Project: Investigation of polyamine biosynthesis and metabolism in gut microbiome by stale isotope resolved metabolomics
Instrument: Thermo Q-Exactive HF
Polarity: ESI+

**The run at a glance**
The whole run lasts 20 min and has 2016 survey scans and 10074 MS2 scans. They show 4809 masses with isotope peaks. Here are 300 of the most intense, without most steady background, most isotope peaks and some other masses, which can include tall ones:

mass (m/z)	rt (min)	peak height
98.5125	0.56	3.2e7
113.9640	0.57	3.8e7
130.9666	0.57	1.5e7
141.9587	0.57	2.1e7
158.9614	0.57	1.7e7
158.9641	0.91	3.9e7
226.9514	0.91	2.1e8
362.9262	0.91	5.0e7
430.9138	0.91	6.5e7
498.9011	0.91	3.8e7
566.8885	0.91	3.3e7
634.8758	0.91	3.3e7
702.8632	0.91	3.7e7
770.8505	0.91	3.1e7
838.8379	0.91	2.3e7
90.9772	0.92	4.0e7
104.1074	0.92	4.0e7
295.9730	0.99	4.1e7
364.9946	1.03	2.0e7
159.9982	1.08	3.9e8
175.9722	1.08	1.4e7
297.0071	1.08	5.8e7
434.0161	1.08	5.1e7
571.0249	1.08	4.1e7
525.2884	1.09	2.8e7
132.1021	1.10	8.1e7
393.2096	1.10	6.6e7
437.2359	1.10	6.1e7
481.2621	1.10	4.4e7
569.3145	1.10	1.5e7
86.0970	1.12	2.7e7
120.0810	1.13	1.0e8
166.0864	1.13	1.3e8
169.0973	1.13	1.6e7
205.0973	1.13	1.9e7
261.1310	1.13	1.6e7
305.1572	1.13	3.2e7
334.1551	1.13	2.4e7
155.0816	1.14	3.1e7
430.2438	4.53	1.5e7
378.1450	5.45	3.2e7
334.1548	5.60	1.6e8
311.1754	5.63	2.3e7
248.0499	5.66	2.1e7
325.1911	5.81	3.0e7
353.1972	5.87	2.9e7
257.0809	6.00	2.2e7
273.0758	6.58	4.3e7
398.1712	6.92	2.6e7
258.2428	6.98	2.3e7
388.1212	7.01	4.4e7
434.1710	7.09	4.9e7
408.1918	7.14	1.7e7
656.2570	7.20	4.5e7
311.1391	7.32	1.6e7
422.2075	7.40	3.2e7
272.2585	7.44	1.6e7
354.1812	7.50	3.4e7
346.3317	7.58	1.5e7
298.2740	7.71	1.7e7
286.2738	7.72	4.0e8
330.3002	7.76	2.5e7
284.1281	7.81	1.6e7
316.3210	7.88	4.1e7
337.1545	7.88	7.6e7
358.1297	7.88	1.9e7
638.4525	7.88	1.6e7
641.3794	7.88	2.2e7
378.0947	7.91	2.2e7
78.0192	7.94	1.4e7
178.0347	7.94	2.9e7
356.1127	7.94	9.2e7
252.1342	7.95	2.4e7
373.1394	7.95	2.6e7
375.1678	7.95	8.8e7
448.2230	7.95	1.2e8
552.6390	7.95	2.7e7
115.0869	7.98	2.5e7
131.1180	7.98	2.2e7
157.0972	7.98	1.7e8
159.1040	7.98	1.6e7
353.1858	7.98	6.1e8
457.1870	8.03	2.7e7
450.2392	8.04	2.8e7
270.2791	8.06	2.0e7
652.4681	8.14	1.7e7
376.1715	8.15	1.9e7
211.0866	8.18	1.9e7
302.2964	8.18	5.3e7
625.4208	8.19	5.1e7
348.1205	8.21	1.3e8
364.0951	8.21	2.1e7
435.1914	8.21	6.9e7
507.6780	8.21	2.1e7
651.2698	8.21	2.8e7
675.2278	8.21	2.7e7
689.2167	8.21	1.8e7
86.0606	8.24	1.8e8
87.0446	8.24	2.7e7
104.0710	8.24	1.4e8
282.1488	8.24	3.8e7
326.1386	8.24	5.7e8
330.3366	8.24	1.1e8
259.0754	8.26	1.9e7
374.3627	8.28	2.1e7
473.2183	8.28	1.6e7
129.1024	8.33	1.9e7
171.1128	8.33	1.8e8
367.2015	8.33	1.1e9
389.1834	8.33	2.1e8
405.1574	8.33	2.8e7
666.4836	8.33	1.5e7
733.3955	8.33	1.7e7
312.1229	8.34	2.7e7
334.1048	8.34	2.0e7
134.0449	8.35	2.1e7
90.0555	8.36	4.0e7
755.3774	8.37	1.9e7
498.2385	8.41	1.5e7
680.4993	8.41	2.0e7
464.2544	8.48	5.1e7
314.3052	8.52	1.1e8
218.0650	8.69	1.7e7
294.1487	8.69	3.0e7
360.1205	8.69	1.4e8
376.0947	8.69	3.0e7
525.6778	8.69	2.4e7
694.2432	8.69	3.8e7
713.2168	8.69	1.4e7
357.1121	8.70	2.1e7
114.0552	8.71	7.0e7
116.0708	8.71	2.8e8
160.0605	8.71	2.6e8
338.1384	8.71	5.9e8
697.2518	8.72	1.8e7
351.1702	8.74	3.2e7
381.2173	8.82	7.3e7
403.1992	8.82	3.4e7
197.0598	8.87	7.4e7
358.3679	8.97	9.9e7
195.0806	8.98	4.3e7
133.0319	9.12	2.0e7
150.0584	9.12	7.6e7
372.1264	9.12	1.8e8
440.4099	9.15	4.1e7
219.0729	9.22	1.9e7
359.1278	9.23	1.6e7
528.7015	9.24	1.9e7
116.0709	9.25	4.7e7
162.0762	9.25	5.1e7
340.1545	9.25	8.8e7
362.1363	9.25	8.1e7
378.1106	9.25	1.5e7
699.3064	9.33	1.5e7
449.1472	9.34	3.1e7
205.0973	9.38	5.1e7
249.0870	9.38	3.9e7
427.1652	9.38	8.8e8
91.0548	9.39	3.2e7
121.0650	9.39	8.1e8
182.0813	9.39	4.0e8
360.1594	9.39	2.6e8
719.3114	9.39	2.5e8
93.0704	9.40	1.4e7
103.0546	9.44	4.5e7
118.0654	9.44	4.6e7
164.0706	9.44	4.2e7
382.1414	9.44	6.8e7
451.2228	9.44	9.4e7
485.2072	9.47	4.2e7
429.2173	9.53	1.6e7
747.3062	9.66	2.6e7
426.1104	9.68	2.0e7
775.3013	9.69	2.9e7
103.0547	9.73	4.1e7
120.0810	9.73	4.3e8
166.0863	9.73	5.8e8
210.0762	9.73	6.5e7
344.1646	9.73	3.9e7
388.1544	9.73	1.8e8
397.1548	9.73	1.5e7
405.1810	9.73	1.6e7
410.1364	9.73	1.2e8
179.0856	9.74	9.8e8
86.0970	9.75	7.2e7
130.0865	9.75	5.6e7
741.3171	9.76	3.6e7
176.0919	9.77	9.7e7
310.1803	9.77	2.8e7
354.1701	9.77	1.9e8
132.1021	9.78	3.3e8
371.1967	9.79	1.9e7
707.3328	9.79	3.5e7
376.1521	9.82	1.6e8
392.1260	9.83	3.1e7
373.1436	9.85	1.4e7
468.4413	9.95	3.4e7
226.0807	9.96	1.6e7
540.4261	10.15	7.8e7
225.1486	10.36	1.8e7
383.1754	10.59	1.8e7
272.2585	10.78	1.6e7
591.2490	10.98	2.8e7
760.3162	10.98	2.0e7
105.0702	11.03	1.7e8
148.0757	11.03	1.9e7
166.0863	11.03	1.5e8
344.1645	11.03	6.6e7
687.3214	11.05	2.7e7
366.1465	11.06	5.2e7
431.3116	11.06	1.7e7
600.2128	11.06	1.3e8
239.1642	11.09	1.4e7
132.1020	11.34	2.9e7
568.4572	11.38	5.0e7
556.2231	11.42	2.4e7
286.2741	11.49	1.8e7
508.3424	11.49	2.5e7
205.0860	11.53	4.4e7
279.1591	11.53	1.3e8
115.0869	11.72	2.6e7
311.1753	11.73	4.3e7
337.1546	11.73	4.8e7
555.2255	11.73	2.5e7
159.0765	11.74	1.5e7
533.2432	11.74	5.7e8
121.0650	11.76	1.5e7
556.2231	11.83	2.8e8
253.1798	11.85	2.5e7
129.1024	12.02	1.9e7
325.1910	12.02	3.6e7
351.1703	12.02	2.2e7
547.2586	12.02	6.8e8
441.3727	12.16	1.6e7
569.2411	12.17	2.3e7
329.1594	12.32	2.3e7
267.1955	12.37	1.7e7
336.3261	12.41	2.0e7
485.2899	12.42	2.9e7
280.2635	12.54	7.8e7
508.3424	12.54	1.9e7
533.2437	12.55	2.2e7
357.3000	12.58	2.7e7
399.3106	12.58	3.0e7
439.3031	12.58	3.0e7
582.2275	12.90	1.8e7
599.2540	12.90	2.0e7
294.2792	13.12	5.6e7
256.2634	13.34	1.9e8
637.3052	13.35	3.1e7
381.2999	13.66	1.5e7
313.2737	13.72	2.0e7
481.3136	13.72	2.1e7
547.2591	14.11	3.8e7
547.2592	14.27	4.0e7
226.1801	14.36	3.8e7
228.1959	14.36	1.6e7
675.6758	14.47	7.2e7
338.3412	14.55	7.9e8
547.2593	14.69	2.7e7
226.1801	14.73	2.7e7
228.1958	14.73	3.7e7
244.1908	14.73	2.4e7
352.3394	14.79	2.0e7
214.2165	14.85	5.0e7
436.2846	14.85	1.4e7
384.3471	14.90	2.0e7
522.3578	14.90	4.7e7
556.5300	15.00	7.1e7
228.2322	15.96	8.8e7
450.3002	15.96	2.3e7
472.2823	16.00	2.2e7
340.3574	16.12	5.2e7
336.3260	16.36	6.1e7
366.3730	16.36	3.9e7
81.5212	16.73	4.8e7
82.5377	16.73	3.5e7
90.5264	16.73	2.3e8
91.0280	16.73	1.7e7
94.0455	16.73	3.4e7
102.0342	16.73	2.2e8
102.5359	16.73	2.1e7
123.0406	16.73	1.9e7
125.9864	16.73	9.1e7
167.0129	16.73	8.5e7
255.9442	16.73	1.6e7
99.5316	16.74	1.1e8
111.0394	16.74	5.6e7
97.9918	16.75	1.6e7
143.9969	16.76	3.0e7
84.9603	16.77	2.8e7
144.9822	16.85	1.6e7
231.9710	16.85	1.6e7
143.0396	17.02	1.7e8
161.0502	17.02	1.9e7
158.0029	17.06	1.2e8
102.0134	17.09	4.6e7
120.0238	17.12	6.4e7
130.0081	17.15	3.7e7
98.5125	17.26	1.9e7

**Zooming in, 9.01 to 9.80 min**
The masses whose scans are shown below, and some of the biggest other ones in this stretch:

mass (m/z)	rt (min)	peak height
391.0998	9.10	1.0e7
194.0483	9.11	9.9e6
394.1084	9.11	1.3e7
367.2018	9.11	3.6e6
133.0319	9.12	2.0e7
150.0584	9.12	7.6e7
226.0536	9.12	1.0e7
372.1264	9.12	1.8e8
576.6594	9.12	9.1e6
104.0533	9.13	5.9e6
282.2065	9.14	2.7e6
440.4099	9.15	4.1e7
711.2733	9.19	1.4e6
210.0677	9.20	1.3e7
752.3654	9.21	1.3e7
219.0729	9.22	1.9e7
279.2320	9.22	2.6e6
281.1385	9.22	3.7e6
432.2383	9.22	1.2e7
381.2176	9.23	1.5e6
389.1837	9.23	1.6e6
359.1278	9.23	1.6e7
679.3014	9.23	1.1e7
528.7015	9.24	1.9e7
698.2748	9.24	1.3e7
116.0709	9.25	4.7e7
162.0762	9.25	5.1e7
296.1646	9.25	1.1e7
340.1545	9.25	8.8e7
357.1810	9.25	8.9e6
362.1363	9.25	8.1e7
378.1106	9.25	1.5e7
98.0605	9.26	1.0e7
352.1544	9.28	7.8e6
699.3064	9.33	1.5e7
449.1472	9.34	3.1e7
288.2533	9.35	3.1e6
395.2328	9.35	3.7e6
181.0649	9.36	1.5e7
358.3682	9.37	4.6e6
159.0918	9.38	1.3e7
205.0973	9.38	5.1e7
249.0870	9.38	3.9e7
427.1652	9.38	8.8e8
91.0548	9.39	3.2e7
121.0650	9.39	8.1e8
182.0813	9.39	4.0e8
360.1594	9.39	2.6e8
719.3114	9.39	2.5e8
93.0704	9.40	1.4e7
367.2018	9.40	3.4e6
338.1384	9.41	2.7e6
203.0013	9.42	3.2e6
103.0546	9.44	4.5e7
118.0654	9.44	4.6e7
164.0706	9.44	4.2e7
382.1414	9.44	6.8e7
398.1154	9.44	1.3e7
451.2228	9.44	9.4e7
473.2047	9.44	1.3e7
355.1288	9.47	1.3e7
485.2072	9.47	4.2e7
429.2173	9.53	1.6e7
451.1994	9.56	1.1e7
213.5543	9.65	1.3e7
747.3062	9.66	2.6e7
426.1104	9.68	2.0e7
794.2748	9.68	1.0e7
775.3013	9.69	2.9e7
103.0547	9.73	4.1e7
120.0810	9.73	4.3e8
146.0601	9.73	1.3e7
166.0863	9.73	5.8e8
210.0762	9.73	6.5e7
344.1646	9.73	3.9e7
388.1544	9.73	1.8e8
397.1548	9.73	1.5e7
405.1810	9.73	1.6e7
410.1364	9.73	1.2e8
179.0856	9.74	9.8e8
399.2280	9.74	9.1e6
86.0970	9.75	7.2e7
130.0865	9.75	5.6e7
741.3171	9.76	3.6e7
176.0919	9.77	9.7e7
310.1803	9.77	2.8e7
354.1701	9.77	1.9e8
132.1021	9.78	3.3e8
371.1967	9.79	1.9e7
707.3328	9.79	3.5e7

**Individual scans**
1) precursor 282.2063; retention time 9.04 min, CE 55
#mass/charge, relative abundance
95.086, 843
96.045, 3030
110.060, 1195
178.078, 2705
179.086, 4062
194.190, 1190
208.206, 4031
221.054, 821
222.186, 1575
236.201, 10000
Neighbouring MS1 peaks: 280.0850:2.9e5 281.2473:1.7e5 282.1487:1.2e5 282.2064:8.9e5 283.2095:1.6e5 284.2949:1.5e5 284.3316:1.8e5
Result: Composition C16H28NO3+; not identified further.

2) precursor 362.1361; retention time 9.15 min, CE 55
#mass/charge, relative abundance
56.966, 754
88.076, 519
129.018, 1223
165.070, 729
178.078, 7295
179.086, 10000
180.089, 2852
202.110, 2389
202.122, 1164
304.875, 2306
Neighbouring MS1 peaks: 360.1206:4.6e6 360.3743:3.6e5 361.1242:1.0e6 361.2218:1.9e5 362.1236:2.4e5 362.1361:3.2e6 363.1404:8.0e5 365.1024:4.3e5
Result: Composition C20H21NNaO4+; not identified further. This ion alone may not settle the call.
Peak assignments:
  m/z 88.076 C4H10NO+
  m/z 129.018 C5H5O4+
  m/z 165.070 C13H9+
  m/z 178.078 C14H10+•
  m/z 179.086 C14H11+

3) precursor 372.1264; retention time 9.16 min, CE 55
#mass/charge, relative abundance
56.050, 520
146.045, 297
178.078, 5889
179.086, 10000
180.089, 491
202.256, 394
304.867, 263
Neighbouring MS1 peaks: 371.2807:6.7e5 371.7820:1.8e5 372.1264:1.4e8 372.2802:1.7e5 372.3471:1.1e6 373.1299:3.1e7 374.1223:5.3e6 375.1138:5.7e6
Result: Composition C20H22NO4S+; not identified further.
Peak assignments:
  m/z 56.050 C3H6N+
  m/z 178.078 C14H10+•
  m/z 179.086 C14H11+

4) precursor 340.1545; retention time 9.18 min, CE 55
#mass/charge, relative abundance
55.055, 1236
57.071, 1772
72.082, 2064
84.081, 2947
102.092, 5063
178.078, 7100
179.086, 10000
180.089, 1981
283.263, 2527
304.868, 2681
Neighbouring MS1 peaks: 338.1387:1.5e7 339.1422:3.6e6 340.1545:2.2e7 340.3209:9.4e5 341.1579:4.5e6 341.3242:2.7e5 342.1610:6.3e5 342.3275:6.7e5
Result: Appears at about the same time as scan 2, and together they fit one molecule, C20H21NO4, as [M+Na]+ there and [M+H]+ here. The ion is then C20H22NO4+.
Peak assignments:
  m/z 55.055 C4H7+
  m/z 57.071 C4H9+
  m/z 72.082 C4H10N+
  m/z 84.081 C5H10N+
  m/z 102.092 C5H12NO+
  m/z 178.078 C14H10+•
  m/z 179.086 C14H11+

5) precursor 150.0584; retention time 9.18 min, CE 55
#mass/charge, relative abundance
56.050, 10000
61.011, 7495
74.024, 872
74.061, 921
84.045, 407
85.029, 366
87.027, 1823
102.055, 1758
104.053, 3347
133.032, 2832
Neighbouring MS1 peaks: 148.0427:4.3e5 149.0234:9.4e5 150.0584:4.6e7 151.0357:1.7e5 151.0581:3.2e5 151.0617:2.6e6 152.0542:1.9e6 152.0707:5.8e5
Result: Methionine, C5H11NO2S, [M+H]+, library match (level 2). SMILES CSCCC(N)C(=O)O. (Organic acids and derivatives / Carboxylic acids and derivatives).
Peak assignments:
  m/z 56.050 C3H6N+ (C2H6O2S lost)
  m/z 61.011 C2H5S+ (C3H7NO2 lost)
  m/z 74.024 C2H4NO2+ (C3H8S lost)
  m/z 74.061 C3H8NO+ (C2H4OS lost)
  m/z 84.045 C4H6NO+
  m/z 85.029 C4H5O2+
  m/z 87.027 C4H7S+ (CH5NO2 lost)
  m/z 102.055 C4H8NO2+ (CH4S lost)
  m/z 104.053 C4H10NS+ (CH2O2 lost)
  m/z 133.032 C5H9O2S+ (NH3 lost)

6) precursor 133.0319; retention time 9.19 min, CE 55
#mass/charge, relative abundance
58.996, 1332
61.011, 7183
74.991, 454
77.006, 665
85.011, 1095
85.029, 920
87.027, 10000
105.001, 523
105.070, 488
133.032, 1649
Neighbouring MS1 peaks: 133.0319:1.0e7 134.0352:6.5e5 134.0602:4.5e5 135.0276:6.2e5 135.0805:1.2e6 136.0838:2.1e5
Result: Elutes with scan 5, and the two masses fit one molecule, C5H11NO2S, as [M+H]+ there and [M+H-NH3]+ here. So this ion is probably C5H9O2S+.
Peak assignments:
  m/z 58.996 C2H3S+ (C3H6O2 lost)
  m/z 61.011 C2H5S+ (C3H4O2 lost)
  m/z 74.991 C2H3OS+ (C3H6O lost)
  m/z 77.006 C2H5OS+ (C3H4O lost)
  m/z 85.011 C4H5S+ (CH4O2 lost)
  m/z 85.029 C4H5O2+ (CH4S lost)
  m/z 87.027 C4H7S+ (CH2O2 lost)
  m/z 105.001 C3H5O2S+ (C2H4 lost)
  m/z 133.032 C5H9O2S+ (precursor)

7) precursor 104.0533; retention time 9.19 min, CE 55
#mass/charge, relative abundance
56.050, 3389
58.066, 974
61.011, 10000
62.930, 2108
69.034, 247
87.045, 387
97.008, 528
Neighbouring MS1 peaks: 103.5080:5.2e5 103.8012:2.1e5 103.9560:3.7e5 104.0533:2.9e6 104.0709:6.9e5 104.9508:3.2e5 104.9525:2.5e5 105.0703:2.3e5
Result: Appears at about the same time as scan 5, which has this ion among its fragments, so it may be a piece formed before the scan. From this scan alone: Composition C4H10NS+; not identified further. Possibly formed in the source.
Peak assignments:
  m/z 56.050 C3H6N+ (CH4S lost)
  m/z 58.066 C3H8N+ (CH2S lost)
  m/z 61.011 C2H5S+ (C2H5N lost)

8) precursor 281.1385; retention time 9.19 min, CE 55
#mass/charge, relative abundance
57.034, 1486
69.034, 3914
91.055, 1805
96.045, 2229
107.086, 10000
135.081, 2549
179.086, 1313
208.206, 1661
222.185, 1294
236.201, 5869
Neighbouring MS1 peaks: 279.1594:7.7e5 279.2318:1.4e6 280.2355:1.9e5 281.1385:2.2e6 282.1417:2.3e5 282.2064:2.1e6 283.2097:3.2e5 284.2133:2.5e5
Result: Composition C15H21O5+; not identified further.
Peak assignments:
  m/z 57.034 C3H5O+
  m/z 69.034 C4H5O+
  m/z 91.055 C7H7+
  m/z 107.086 C8H11+
  m/z 135.081 C9H11O+
  m/z 179.086 C14H11+

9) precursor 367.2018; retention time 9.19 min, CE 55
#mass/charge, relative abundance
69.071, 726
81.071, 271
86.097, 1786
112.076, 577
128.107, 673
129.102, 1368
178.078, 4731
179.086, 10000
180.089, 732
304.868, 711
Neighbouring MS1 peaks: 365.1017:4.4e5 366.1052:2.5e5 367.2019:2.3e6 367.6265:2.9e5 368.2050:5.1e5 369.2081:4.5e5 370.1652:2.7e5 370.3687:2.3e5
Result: C22H27N2O3+; most likely C22H26N2O3 as [M+H]+. No structure assigned. Class: Fluorenes.
Peak assignments:
  m/z 69.071 C5H9+
  m/z 86.097 C5H12N+
  m/z 112.076 C6H10NO+
  m/z 128.107 C7H14NO+
  m/z 129.102 C6H13N2O+
  m/z 178.078 C14H10+•
  m/z 179.086 C14H11+
Chance of each structure for C22H26N2O3 [M+H]+:
  CC(=O)NCCCCCNC(=O)OCC1c2ccccc2-c2ccccc21 (in silico): 0.22
  not listed: 0.78

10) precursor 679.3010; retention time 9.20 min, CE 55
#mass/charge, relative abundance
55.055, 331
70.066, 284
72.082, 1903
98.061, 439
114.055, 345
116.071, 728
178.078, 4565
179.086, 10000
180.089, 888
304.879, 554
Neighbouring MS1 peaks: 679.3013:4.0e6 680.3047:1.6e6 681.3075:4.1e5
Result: Comes out with scan 2, and together they fit one molecule, C20H21NO4, as [M+Na]+ there and [2M+H]+ here. The ion is then C40H43N2O8+.
Peak assignments:
  m/z 72.082 C4H10N+
  m/z 98.061 C5H8NO+
  m/z 116.071 C5H10NO2+
  m/z 178.078 C14H10+•
  m/z 179.086 C14H11+

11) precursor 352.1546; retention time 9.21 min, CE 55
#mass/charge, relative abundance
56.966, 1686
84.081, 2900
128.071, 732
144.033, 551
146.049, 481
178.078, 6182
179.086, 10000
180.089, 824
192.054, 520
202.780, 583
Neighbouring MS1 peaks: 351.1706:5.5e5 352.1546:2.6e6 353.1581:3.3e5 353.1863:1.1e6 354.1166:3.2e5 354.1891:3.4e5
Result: Composition C21H22NO4+; not identified further.
Peak assignments:
  m/z 84.081 C5H10N+
  m/z 128.071 C6H10NO2+
  m/z 178.078 C14H10+•
  m/z 179.086 C14H11+

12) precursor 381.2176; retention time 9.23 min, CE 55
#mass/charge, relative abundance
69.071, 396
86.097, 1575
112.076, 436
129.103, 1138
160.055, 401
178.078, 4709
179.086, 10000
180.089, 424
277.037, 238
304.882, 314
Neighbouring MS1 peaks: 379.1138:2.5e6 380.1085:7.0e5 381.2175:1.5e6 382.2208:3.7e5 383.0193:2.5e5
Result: C23H29N2O3+; most likely C23H28N2O3 as [M+H]+. No structure assigned. Class: Fluorenes.
Peak assignments:
  m/z 86.097 C5H12N+
  m/z 112.076 C6H10NO+
  m/z 129.103 C6H13N2O+
  m/z 178.078 C14H10+•
  m/z 179.086 C14H11+
Chance of each structure for C23H28N2O3 [M+H]+:
  CCC(=O)NCCCCCNC(=O)OCC1c2ccccc2-c2ccccc21 (in silico): 0.21
  not listed: 0.79

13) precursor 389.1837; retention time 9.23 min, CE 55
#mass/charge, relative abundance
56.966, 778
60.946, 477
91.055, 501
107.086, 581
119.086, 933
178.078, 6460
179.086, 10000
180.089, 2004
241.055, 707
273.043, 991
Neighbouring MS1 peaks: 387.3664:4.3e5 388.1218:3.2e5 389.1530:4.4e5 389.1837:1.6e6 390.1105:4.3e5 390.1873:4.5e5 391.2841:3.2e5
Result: C22H26N2NaO3+; most likely C22H26N2O3 as [M+Na]+. No structure assigned. Class: Fluorenes. This ion alone may not settle the call.
Peak assignments:
  m/z 91.055 C7H7+
  m/z 107.086 C8H11+
  m/z 119.086 C9H11+
  m/z 178.078 C14H10+•
  m/z 179.086 C14H11+

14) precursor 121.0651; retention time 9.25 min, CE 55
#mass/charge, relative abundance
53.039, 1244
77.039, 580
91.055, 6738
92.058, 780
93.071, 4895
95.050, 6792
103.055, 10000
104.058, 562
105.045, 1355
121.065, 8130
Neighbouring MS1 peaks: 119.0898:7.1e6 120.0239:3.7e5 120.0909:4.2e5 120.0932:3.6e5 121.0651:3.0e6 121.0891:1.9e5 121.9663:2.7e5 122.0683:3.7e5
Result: Composition C8H9O+; not identified further. Possibly formed in the source.
Peak assignments:
  m/z 53.039 C4H5+ (C4H4O lost)
  m/z 77.039 C6H5+ (C2H4O lost)
  m/z 91.055 C7H7+ (CH2O lost)
  m/z 93.071 C7H9+ (CO lost)
  m/z 95.050 C6H7O+ (C2H2 lost)
  m/z 103.055 C8H7+ (H2O lost)
  m/z 121.065 C8H9O+ (precursor)

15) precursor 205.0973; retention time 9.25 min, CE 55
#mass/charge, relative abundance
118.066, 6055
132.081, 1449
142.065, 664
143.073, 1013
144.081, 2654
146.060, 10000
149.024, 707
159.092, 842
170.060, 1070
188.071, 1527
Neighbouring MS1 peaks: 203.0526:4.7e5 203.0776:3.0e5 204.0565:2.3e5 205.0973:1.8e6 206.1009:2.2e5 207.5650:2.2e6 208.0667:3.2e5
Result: [M+H]+, C11H12N2O2, NC(Cc1c[nH]c2ccccc12)C(=O)O, Tryptophan [level 2] Regioisomers cannot be ruled out by MS2. Class: Organoheterocyclic compounds > Indoles and derivatives.
Peak assignments:
  m/z 118.066 C8H8N+ (piece *c1c[nH]c2ccccc12)
  m/z 132.081 C9H10N+ (piece *Cc1c[nH]c2ccccc12)
  m/z 142.065 C10H8N+ (CH5NO2 lost)
  m/z 143.073 C10H9N+•
  m/z 144.081 C10H10N+ (CH3NO2 lost)
  m/z 146.060 C9H8NO+ (C2H5NO lost)
  m/z 159.092 C10H11N2+ tryptophan immonium
  m/z 170.060 C11H8NO+ (H2O + NH3 lost)
  m/z 188.071 C11H10NO2+ (NH3 lost)

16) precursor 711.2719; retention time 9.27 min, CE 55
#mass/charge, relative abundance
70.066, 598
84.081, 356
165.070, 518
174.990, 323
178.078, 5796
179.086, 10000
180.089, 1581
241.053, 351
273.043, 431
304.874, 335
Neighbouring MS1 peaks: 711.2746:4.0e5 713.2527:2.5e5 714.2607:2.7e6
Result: By mass alone: 70.066 C4H8N+.

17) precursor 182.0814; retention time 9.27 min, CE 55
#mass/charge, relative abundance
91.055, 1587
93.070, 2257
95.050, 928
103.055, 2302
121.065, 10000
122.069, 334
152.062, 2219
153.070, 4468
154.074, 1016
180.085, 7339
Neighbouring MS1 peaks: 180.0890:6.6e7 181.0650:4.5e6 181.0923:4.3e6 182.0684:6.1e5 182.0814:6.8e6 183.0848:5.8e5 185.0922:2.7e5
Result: Composition C9H12NO3+; not identified further.
Peak assignments:
  m/z 91.055 C7H7+ (C2H5NO3 lost)
  m/z 93.070 C7H9+ (C2H3NO3 lost)
  m/z 95.050 C6H7O+ (C3H5NO2 lost)
  m/z 103.055 C8H7+ (CH5NO3 lost)
  m/z 121.065 C8H9O+ (CH3NO2 lost)

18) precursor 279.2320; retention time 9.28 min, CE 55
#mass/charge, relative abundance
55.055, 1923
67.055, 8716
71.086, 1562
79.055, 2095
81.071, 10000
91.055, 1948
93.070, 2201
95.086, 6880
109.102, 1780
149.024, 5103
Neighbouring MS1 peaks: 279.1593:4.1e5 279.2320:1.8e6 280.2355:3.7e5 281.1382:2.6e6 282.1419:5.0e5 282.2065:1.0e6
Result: Composition C18H31O2+; not identified further. Class: Fatty Acyls.
Peak assignments:
  m/z 55.055 C4H7+
  m/z 67.055 C5H7+
  m/z 71.086 C5H11+
  m/z 79.055 C6H7+
  m/z 81.071 C6H9+
  m/z 91.055 C7H7+
  m/z 93.070 C7H9+
  m/z 95.086 C7H11+
  m/z 109.102 C8H13+

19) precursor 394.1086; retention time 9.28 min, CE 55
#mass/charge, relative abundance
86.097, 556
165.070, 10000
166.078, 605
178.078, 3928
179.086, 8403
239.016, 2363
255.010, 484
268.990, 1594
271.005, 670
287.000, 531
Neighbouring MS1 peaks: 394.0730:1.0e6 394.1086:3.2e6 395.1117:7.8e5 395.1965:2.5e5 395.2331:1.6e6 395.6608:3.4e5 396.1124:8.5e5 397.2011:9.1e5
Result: [M+Na]+ of C20H21NO4S; best candidate, uncertain: CSCCC(NC(=O)OCC1c2ccccc2-c2ccccc21)C(=O)O. This ion alone may not settle the call.
Peak assignments:
  m/z 86.097 C5H12N+
  m/z 165.070 C13H9+
  m/z 178.078 C14H10+•
  m/z 179.086 C14H11+
  m/z 239.016 C12H8NaO2S+
  m/z 255.010 C12H8NaO3S+
  m/z 271.005 C12H8NaO4S+

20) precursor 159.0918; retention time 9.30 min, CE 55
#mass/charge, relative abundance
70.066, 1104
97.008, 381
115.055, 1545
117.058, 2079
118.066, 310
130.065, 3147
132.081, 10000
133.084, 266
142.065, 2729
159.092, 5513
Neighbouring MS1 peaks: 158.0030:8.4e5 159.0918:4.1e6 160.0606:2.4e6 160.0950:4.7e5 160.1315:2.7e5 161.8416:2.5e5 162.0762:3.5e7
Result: Composition C10H11N2+; not identified further.
Peak assignments:
  m/z 70.066 C4H8N+ (C6H3N lost)
  m/z 115.055 C9H7+ (CH4N2 lost)
  m/z 117.058 C8H7N+•
  m/z 130.065 C9H8N+ (CH3N lost)
  m/z 132.081 C9H10N+ (HCN lost)
  m/z 142.065 C10H8N+ (NH3 lost)
  m/z 159.092 C10H11N2+ (precursor)

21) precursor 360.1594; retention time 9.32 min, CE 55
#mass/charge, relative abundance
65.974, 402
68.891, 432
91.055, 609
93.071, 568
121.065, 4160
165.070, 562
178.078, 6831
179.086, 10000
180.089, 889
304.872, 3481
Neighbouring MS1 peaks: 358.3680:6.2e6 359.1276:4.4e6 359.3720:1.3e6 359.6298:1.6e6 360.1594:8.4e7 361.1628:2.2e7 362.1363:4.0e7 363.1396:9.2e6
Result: Composition C23H22NO3+; not identified further. Class: Fluorenes.
Peak assignments:
  m/z 91.055 C7H7+
  m/z 93.071 C7H9+
  m/z 121.065 C8H9O+
  m/z 165.070 C13H9+
  m/z 178.078 C14H10+•
  m/z 179.086 C14H11+

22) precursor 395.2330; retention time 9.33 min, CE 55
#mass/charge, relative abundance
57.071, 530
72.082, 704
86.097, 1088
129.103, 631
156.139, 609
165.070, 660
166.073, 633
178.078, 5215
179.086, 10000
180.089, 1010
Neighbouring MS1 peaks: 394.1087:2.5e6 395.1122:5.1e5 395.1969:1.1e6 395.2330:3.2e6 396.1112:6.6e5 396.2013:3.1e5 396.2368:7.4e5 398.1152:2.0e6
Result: Composition C24H31N2O3+; not identified further. Class: Fluorenes.
Peak assignments:
  m/z 57.071 C4H9+
  m/z 72.082 C4H10N+
  m/z 86.097 C5H12N+
  m/z 129.103 C6H13N2O+
  m/z 156.139 C9H18NO+
  m/z 165.070 C13H9+
  m/z 178.078 C14H10+•
  m/z 179.086 C14H11+

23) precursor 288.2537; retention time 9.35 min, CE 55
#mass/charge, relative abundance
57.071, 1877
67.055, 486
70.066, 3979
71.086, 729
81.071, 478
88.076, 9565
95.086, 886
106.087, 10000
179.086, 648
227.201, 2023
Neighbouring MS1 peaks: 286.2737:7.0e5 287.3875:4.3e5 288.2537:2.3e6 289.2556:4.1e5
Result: C16H33NO3, seen as [M+H]+. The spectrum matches Lauryl diethanolamide, CCCCCCCCCCCC(=O)N(CCO)CCO (MSI level 2). Branching and double-bond position are not determined by this spectrum. Class: Lipids and lipid-like molecules / Fatty Acyls.
Peak assignments:
  m/z 57.071 C4H9+
  m/z 67.055 C5H7+
  m/z 70.066 C4H8N+
  m/z 71.086 C5H11+
  m/z 81.071 C6H9+
  m/z 88.076 C4H10NO+
  m/z 95.086 C7H11+
  m/z 106.087 C4H12NO2+
  m/z 227.201 C14H27O2+ (C2H7NO lost)

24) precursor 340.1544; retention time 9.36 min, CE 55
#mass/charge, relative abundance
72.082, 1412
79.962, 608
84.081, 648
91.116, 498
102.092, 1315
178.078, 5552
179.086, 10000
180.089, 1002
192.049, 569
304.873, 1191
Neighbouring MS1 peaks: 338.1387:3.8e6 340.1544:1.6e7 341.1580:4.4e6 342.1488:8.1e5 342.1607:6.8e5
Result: Appears at about the same time as scan 10, and together they fit one molecule, C20H21NO4, as [2M+H]+ there and [M+H]+ here. So this ion is probably C20H22NO4+.
Peak assignments:
  m/z 72.082 C4H10N+
  m/z 84.081 C5H10N+
  m/z 102.092 C5H12NO+
  m/z 178.078 C14H10+•
  m/z 179.086 C14H11+
Chance of each structure for C20H21NO4 [M+H]+:
  5-(9H-fluoren-9-ylmethoxycarbonylamino)pentanoic acid, O=C(O)CCCCNC(=O)OCC1c2ccccc2-c2ccccc21: 0.50
  Fmoc-valine, CC(C)C(NC(=O)OCC1c2ccccc2-c2ccccc21)C(=O)O: 0.07
  not listed: 0.43

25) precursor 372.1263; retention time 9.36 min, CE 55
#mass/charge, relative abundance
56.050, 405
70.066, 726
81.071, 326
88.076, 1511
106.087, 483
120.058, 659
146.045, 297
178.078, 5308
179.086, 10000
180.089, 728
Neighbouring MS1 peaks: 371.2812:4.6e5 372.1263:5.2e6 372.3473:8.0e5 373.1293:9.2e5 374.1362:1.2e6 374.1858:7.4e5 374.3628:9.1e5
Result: Appears at about the same time as scan 19, and the two masses fit one molecule, C20H21NO4S, as [M+Na]+ there and [M+H]+ here. The ion is then C20H22NO4S+.
Peak assignments:
  m/z 56.050 C3H6N+
  m/z 70.066 C4H8N+
  m/z 88.076 C4H10NO+
  m/z 106.087 C4H12NO2+
  m/z 178.078 C14H10+•
  m/z 179.086 C14H11+
Chance of each structure for C20H21NO4S [M+H]+:
  CSCCC(NC(=O)OCC1c2ccccc2-c2ccccc21)C(=O)O: 0.56
  not listed: 0.44

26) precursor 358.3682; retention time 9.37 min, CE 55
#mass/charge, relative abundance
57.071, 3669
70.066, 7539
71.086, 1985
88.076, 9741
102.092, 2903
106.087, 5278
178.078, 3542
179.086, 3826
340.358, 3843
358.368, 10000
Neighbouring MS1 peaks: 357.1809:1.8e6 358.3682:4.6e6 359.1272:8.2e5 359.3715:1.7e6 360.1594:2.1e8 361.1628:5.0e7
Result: Composition C22H48NO2+; not identified further.
Peak assignments:
  m/z 57.071 C4H9+
  m/z 71.086 C5H11+
  m/z 358.368 C22H48NO2+ (precursor)

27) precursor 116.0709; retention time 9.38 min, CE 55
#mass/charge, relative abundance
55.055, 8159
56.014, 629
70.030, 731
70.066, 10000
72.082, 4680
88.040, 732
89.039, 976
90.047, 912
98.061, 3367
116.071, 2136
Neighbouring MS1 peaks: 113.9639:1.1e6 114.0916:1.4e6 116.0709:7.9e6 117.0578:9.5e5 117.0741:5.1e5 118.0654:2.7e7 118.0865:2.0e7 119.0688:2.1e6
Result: Composition C5H10NO2+; not identified further. Possibly formed in the source.
Peak assignments:
  m/z 55.055 C4H7+ (CH3NO2 lost)
  m/z 56.014 C2H2NO+ (C3H8O lost)
  m/z 70.030 C3H4NO+ (C2H6O lost)
  m/z 70.066 C4H8N+ (CH2O2 lost)
  m/z 72.082 C4H10N+ (CO2 lost)
  m/z 88.040 C3H6NO2+ (C2H4 lost)
  m/z 98.061 C5H8NO+ (H2O lost)
  m/z 116.071 C5H10NO2+ (precursor)

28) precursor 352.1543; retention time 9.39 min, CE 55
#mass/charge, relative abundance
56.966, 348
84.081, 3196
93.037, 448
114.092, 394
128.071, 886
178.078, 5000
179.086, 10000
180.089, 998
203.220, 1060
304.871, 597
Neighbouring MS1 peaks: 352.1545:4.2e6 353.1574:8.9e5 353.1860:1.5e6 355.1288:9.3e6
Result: Composition C21H22NO4+; not identified further. Class: Fluorenes.
Peak assignments:
  m/z 84.081 C5H10N+
  m/z 128.071 C6H10NO2+
  m/z 178.078 C14H10+•
  m/z 179.086 C14H11+

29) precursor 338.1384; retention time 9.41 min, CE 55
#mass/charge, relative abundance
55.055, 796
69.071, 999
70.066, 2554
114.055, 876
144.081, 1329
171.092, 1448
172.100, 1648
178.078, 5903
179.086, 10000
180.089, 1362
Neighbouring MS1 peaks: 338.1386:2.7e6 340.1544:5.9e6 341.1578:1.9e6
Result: Composition C20H20NO4+; not identified further.
Peak assignments:
  m/z 55.055 C4H7+
  m/z 69.071 C5H9+
  m/z 70.066 C4H8N+
  m/z 114.055 C5H8NO2+
  m/z 144.081 C10H10N+
  m/z 178.078 C14H10+•
  m/z 179.086 C14H11+

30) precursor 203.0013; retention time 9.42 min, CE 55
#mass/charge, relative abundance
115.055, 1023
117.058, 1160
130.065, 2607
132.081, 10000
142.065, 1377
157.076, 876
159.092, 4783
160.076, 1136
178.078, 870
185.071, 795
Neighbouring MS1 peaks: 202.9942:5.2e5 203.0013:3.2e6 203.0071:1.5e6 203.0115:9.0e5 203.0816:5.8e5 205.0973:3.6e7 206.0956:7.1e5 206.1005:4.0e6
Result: Not annotated. The spectrum may be mixed.

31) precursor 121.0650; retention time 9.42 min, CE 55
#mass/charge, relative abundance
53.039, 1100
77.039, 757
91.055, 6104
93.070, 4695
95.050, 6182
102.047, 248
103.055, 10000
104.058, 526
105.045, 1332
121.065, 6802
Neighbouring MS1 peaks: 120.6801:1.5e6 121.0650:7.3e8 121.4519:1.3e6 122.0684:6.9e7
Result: Composition C8H9O+; not identified further. Possibly formed in the source.
Peak assignments:
  m/z 53.039 C4H5+ (C4H4O lost)
  m/z 77.039 C6H5+ (C2H4O lost)
  m/z 91.055 C7H7+ (CH2O lost)
  m/z 93.070 C7H9+ (CO lost)
  m/z 95.050 C6H7O+ (C2H2 lost)
  m/z 103.055 C8H7+ (H2O lost)
  m/z 121.065 C8H9O+ (precursor)

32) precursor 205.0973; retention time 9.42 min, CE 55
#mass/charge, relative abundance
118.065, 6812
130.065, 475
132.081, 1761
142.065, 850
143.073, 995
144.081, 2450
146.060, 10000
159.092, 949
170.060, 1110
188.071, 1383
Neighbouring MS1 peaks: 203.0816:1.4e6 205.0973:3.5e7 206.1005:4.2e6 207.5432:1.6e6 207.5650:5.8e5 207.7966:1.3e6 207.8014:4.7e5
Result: Putatively Tryptophan (C11H12N2O2, [M+H]+): c1ccc2[nH]cc(CC(N)C(=O)O)c2c1.
Peak assignments:
  m/z 118.065 C8H8N+ (piece *c1c[nH]c2ccccc12)
  m/z 130.065 C9H8N+ indolylmethyl (quinolinium)
  m/z 132.081 C9H10N+ (piece *Cc1c[nH]c2ccccc12)
  m/z 142.065 C10H8N+ (CH5NO2 lost)
  m/z 144.081 C10H10N+ (CH3NO2 lost)
  m/z 146.060 C9H8NO+ (C2H5NO lost)
  m/z 159.092 C10H11N2+ tryptophan immonium
  m/z 170.060 C11H8NO+ (H2O + NH3 lost)
  m/z 188.071 C11H10NO2+ (NH3 lost)

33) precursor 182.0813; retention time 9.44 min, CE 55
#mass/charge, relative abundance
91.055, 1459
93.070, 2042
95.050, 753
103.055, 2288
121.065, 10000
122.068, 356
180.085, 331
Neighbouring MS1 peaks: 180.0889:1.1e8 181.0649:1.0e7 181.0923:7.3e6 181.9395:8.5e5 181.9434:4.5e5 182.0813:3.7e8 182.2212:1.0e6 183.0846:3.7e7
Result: Composition C9H12NO3+; not identified further.
Peak assignments:
  m/z 91.055 C7H7+ (C2H5NO3 lost)
  m/z 93.070 C7H9+ (C2H3NO3 lost)
  m/z 95.050 C6H7O+ (C3H5NO2 lost)
  m/z 103.055 C8H7+ (CH5NO3 lost)
  m/z 121.065 C8H9O+ (CH3NO2 lost)

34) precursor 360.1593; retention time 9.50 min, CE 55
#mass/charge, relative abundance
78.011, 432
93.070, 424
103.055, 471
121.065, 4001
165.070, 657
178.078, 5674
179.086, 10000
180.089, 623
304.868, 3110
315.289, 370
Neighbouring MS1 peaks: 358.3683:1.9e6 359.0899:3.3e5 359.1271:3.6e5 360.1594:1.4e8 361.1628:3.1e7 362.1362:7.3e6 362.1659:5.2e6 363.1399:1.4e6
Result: Composition C23H22NO3+; not identified further.
Peak assignments:
  m/z 93.070 C7H9+
  m/z 103.055 C8H7+
  m/z 121.065 C8H9O+
  m/z 165.070 C13H9+
  m/z 178.078 C14H10+•
  m/z 179.086 C14H11+

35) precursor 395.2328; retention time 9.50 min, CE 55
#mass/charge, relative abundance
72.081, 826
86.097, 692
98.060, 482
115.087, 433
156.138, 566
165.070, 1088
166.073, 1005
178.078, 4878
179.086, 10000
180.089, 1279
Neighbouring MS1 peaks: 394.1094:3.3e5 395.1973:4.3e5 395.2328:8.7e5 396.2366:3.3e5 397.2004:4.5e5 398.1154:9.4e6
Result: Composition C24H31N2O3+; not identified further.
Peak assignments:
  m/z 72.081 C4H10N+
  m/z 86.097 C5H12N+
  m/z 98.060 C5H8NO+
  m/z 115.087 C5H11N2O+
  m/z 156.138 C9H18NO+
  m/z 165.070 C13H9+
  m/z 178.078 C14H10+•
  m/z 179.086 C14H11+

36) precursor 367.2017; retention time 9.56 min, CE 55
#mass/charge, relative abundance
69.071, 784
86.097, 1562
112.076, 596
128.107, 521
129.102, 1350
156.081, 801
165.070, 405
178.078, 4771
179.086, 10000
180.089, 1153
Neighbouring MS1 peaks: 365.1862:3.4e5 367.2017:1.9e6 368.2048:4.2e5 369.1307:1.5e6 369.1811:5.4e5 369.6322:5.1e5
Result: C22H27N2O3+; most likely C22H26N2O3 as [M+H]+. No structure assigned.
Peak assignments:
  m/z 69.071 C5H9+
  m/z 86.097 C5H12N+
  m/z 112.076 C6H10NO+
  m/z 128.107 C7H14NO+
  m/z 129.102 C6H13N2O+
  m/z 156.081 C11H10N+
  m/z 165.070 C13H9+
  m/z 178.078 C14H10+•
  m/z 179.086 C14H11+
Chance of each structure for C22H26N2O3 [M+H]+:
  CC(=O)NCCCCCNC(=O)OCC1c2ccccc2-c2ccccc21 (in silico): 0.22
  not listed: 0.78

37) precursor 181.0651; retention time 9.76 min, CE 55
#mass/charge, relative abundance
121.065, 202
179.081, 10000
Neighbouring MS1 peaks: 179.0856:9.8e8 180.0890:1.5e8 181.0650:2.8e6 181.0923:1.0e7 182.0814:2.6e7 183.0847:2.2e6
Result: C13H9O+; most likely C13H8O as [M+H]+. No structure assigned. Much of the strong signal is not assigned to this ion. The spectrum may be mixed.

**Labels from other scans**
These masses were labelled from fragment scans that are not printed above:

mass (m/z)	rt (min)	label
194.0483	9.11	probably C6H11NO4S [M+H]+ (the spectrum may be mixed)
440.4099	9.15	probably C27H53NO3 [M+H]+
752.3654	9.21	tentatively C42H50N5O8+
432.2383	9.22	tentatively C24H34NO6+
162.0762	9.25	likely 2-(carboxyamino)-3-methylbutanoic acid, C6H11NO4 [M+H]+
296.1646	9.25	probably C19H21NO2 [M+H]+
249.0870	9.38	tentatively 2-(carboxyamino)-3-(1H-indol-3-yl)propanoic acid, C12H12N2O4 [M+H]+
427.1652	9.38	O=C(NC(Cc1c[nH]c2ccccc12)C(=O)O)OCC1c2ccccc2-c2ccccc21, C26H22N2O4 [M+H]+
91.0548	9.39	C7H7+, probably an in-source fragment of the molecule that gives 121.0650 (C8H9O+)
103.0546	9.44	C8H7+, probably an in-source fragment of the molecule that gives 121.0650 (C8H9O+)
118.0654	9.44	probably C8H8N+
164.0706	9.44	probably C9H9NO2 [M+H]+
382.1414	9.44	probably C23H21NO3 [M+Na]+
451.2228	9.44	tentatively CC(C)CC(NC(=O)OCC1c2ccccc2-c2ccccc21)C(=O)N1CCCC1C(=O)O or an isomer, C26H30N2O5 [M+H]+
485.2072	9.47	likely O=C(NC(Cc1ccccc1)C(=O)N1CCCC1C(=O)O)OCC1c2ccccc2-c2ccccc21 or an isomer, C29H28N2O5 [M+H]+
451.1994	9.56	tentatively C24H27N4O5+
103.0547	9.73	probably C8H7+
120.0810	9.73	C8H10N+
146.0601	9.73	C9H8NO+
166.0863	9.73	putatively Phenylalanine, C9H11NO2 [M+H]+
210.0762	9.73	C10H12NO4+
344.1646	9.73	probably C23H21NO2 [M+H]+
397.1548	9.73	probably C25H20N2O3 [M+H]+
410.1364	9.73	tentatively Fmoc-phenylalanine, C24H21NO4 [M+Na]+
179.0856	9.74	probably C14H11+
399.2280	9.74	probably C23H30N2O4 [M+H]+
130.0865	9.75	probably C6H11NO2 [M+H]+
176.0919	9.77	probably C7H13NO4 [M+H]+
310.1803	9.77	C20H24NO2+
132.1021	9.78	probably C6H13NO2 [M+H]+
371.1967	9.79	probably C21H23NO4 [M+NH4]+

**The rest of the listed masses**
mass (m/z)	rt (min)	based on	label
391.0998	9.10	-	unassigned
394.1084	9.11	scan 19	tentatively CSCCC(NC(=O)OCC1c2ccccc2-c2ccccc21)C(=O)O, C20H21NO4S [M+Na]+
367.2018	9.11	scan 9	probably C22H26N2O3 [M+H]+
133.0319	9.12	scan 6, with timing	probably [M+H-NH3]+ of the molecule that gives 150.0584 (putatively Methionine)
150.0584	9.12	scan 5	putatively Methionine, C5H11NO2S [M+H]+
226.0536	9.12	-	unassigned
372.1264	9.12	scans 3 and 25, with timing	probably [M+H]+ of the molecule that gives 394.1084 (tentatively CSCCC(NC(=O)OCC1c2ccccc2-c2ccccc21)C(=O)O)
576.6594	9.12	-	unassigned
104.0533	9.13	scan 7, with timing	C4H10NS+, probably an in-source fragment of the molecule that gives 150.0584 (putatively Methionine)
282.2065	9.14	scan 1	probably C16H28NO3+
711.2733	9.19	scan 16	unassigned
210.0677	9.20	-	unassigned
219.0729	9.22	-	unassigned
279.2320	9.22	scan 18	C18H31O2+
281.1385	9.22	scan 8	C15H21O5+
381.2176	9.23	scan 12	probably C23H28N2O3 [M+H]+
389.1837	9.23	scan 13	probably C22H26N2O3 [M+Na]+
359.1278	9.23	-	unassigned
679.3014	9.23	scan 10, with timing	probably [2M+H]+ of the molecule that gives 340.1545 (C20H21NO4)
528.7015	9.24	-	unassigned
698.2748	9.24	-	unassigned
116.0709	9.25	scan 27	C5H10NO2+
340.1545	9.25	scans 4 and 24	probably C20H21NO4 [M+H]+
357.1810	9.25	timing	probably [M+NH4]+ of the molecule that gives 340.1545 (C20H21NO4)
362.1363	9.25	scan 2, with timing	probably [M+Na]+ of the molecule that gives 340.1545 (C20H21NO4)
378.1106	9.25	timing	probably [M+K]+ of the molecule that gives 340.1545 (C20H21NO4)
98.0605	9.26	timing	probably an in-source fragment of the molecule that gives 116.0709 (C5H10NO2+)
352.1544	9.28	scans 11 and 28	C21H22NO4+
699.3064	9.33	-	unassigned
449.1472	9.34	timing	probably [M+Na]+ of the molecule that gives 427.1652 (C26H22N2O4)
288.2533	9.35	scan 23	putatively Lauryl diethanolamide or an isomer, C16H33NO3 [M+H]+, usually a lab contaminant
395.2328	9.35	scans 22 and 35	C24H31N2O3+
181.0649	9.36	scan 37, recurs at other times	probably C13H8O [M+H]+ (the spectrum may be mixed) (perhaps background, or a peak's tail)
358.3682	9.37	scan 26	C22H48NO2+
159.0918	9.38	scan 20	C10H11N2+
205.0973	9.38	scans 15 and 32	putatively Tryptophan, C11H12N2O2 [M+H]+
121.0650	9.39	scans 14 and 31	C8H9O+
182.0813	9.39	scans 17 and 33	C9H12NO3+
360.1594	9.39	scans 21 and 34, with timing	probably [M+H]+ of the molecule that gives 382.1414 (C23H21NO3)
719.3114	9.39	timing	probably [2M+H]+ of the molecule that gives 382.1414 (C23H21NO3)
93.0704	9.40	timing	probably an in-source fragment of the molecule that gives 121.0650 (C8H9O+)
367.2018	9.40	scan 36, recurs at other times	probably C22H26N2O3 [M+H]+ (perhaps background, or a peak's tail)
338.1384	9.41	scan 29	C20H20NO4+
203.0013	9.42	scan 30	unassigned
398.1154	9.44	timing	probably [M+K]+ of the molecule that gives 382.1414 (C23H21NO3)
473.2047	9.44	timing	probably [M+Na]+ of the molecule that gives 451.2228 (C26H30N2O5)
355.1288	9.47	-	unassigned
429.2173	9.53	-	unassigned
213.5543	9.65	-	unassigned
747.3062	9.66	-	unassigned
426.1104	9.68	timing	probably [M+K]+ of the molecule that gives 410.1364 (tentatively Fmoc-phenylalanine)
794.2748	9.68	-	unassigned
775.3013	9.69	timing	probably [2M+H]+ of the molecule that gives 410.1364 (tentatively Fmoc-phenylalanine)
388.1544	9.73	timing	probably [M+H]+ of the molecule that gives 410.1364 (tentatively Fmoc-phenylalanine)
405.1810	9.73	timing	probably [M+NH4]+ of the molecule that gives 410.1364 (tentatively Fmoc-phenylalanine)
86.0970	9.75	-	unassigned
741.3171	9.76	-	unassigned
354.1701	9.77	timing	probably [M+H]+ of the molecule that gives 371.1967 (C21H23NO4)
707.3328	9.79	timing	probably [2M+H]+ of the molecule that gives 371.1967 (C21H23NO4)

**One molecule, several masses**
- At 9.11 min, 2 masses probably come from one molecule, tentatively CSCCC(NC(=O)OCC1c2ccccc2-c2ccccc21)C(=O)O (C20H21NO4S): 394.1084 [M+Na]+ and 372.1264 [M+H]+.
- At 9.12 min, 3 masses probably come from one molecule, putatively Methionine (C5H11NO2S): 150.0584 [M+H]+, 133.0319 [M+H-NH3]+ and 104.0533 fragment.
- At 9.25 min, 5 masses probably come from one molecule, C20H21NO4: 340.1545 [M+H]+, 362.1363 [M+Na]+, 357.1810 [M+NH4]+, 378.1106 [M+K]+ and 679.3014 [2M+H]+.
- At 9.38 min, 2 masses probably come from one molecule, O=C(NC(Cc1c[nH]c2ccccc12)C(=O)O)OCC1c2ccccc2-c2ccccc21 (C26H22N2O4): 427.1652 [M+H]+ and 449.1472 [M+Na]+.
- At 9.44 min, 2 masses probably come from one molecule, tentatively CC(C)CC(NC(=O)OCC1c2ccccc2-c2ccccc21)C(=O)N1CCCC1C(=O)O or an isomer (C26H30N2O5): 451.2228 [M+H]+ and 473.2047 [M+Na]+.
- At 9.44 min, 4 masses probably come from one molecule, C23H21NO3: 382.1414 [M+Na]+, 360.1594 [M+H]+, 398.1154 [M+K]+ and 719.3114 [2M+H]+.
- At 9.73 min, 5 masses probably come from one molecule, tentatively Fmoc-phenylalanine (C24H21NO4): 410.1364 [M+Na]+, 388.1544 [M+H]+, 405.1810 [M+NH4]+, 426.1104 [M+K]+ and 775.3013 [2M+H]+.
- At 9.79 min, 3 masses probably come from one molecule, C21H23NO4: 371.1967 [M+NH4]+, 354.1701 [M+H]+ and 707.3328 [2M+H]+.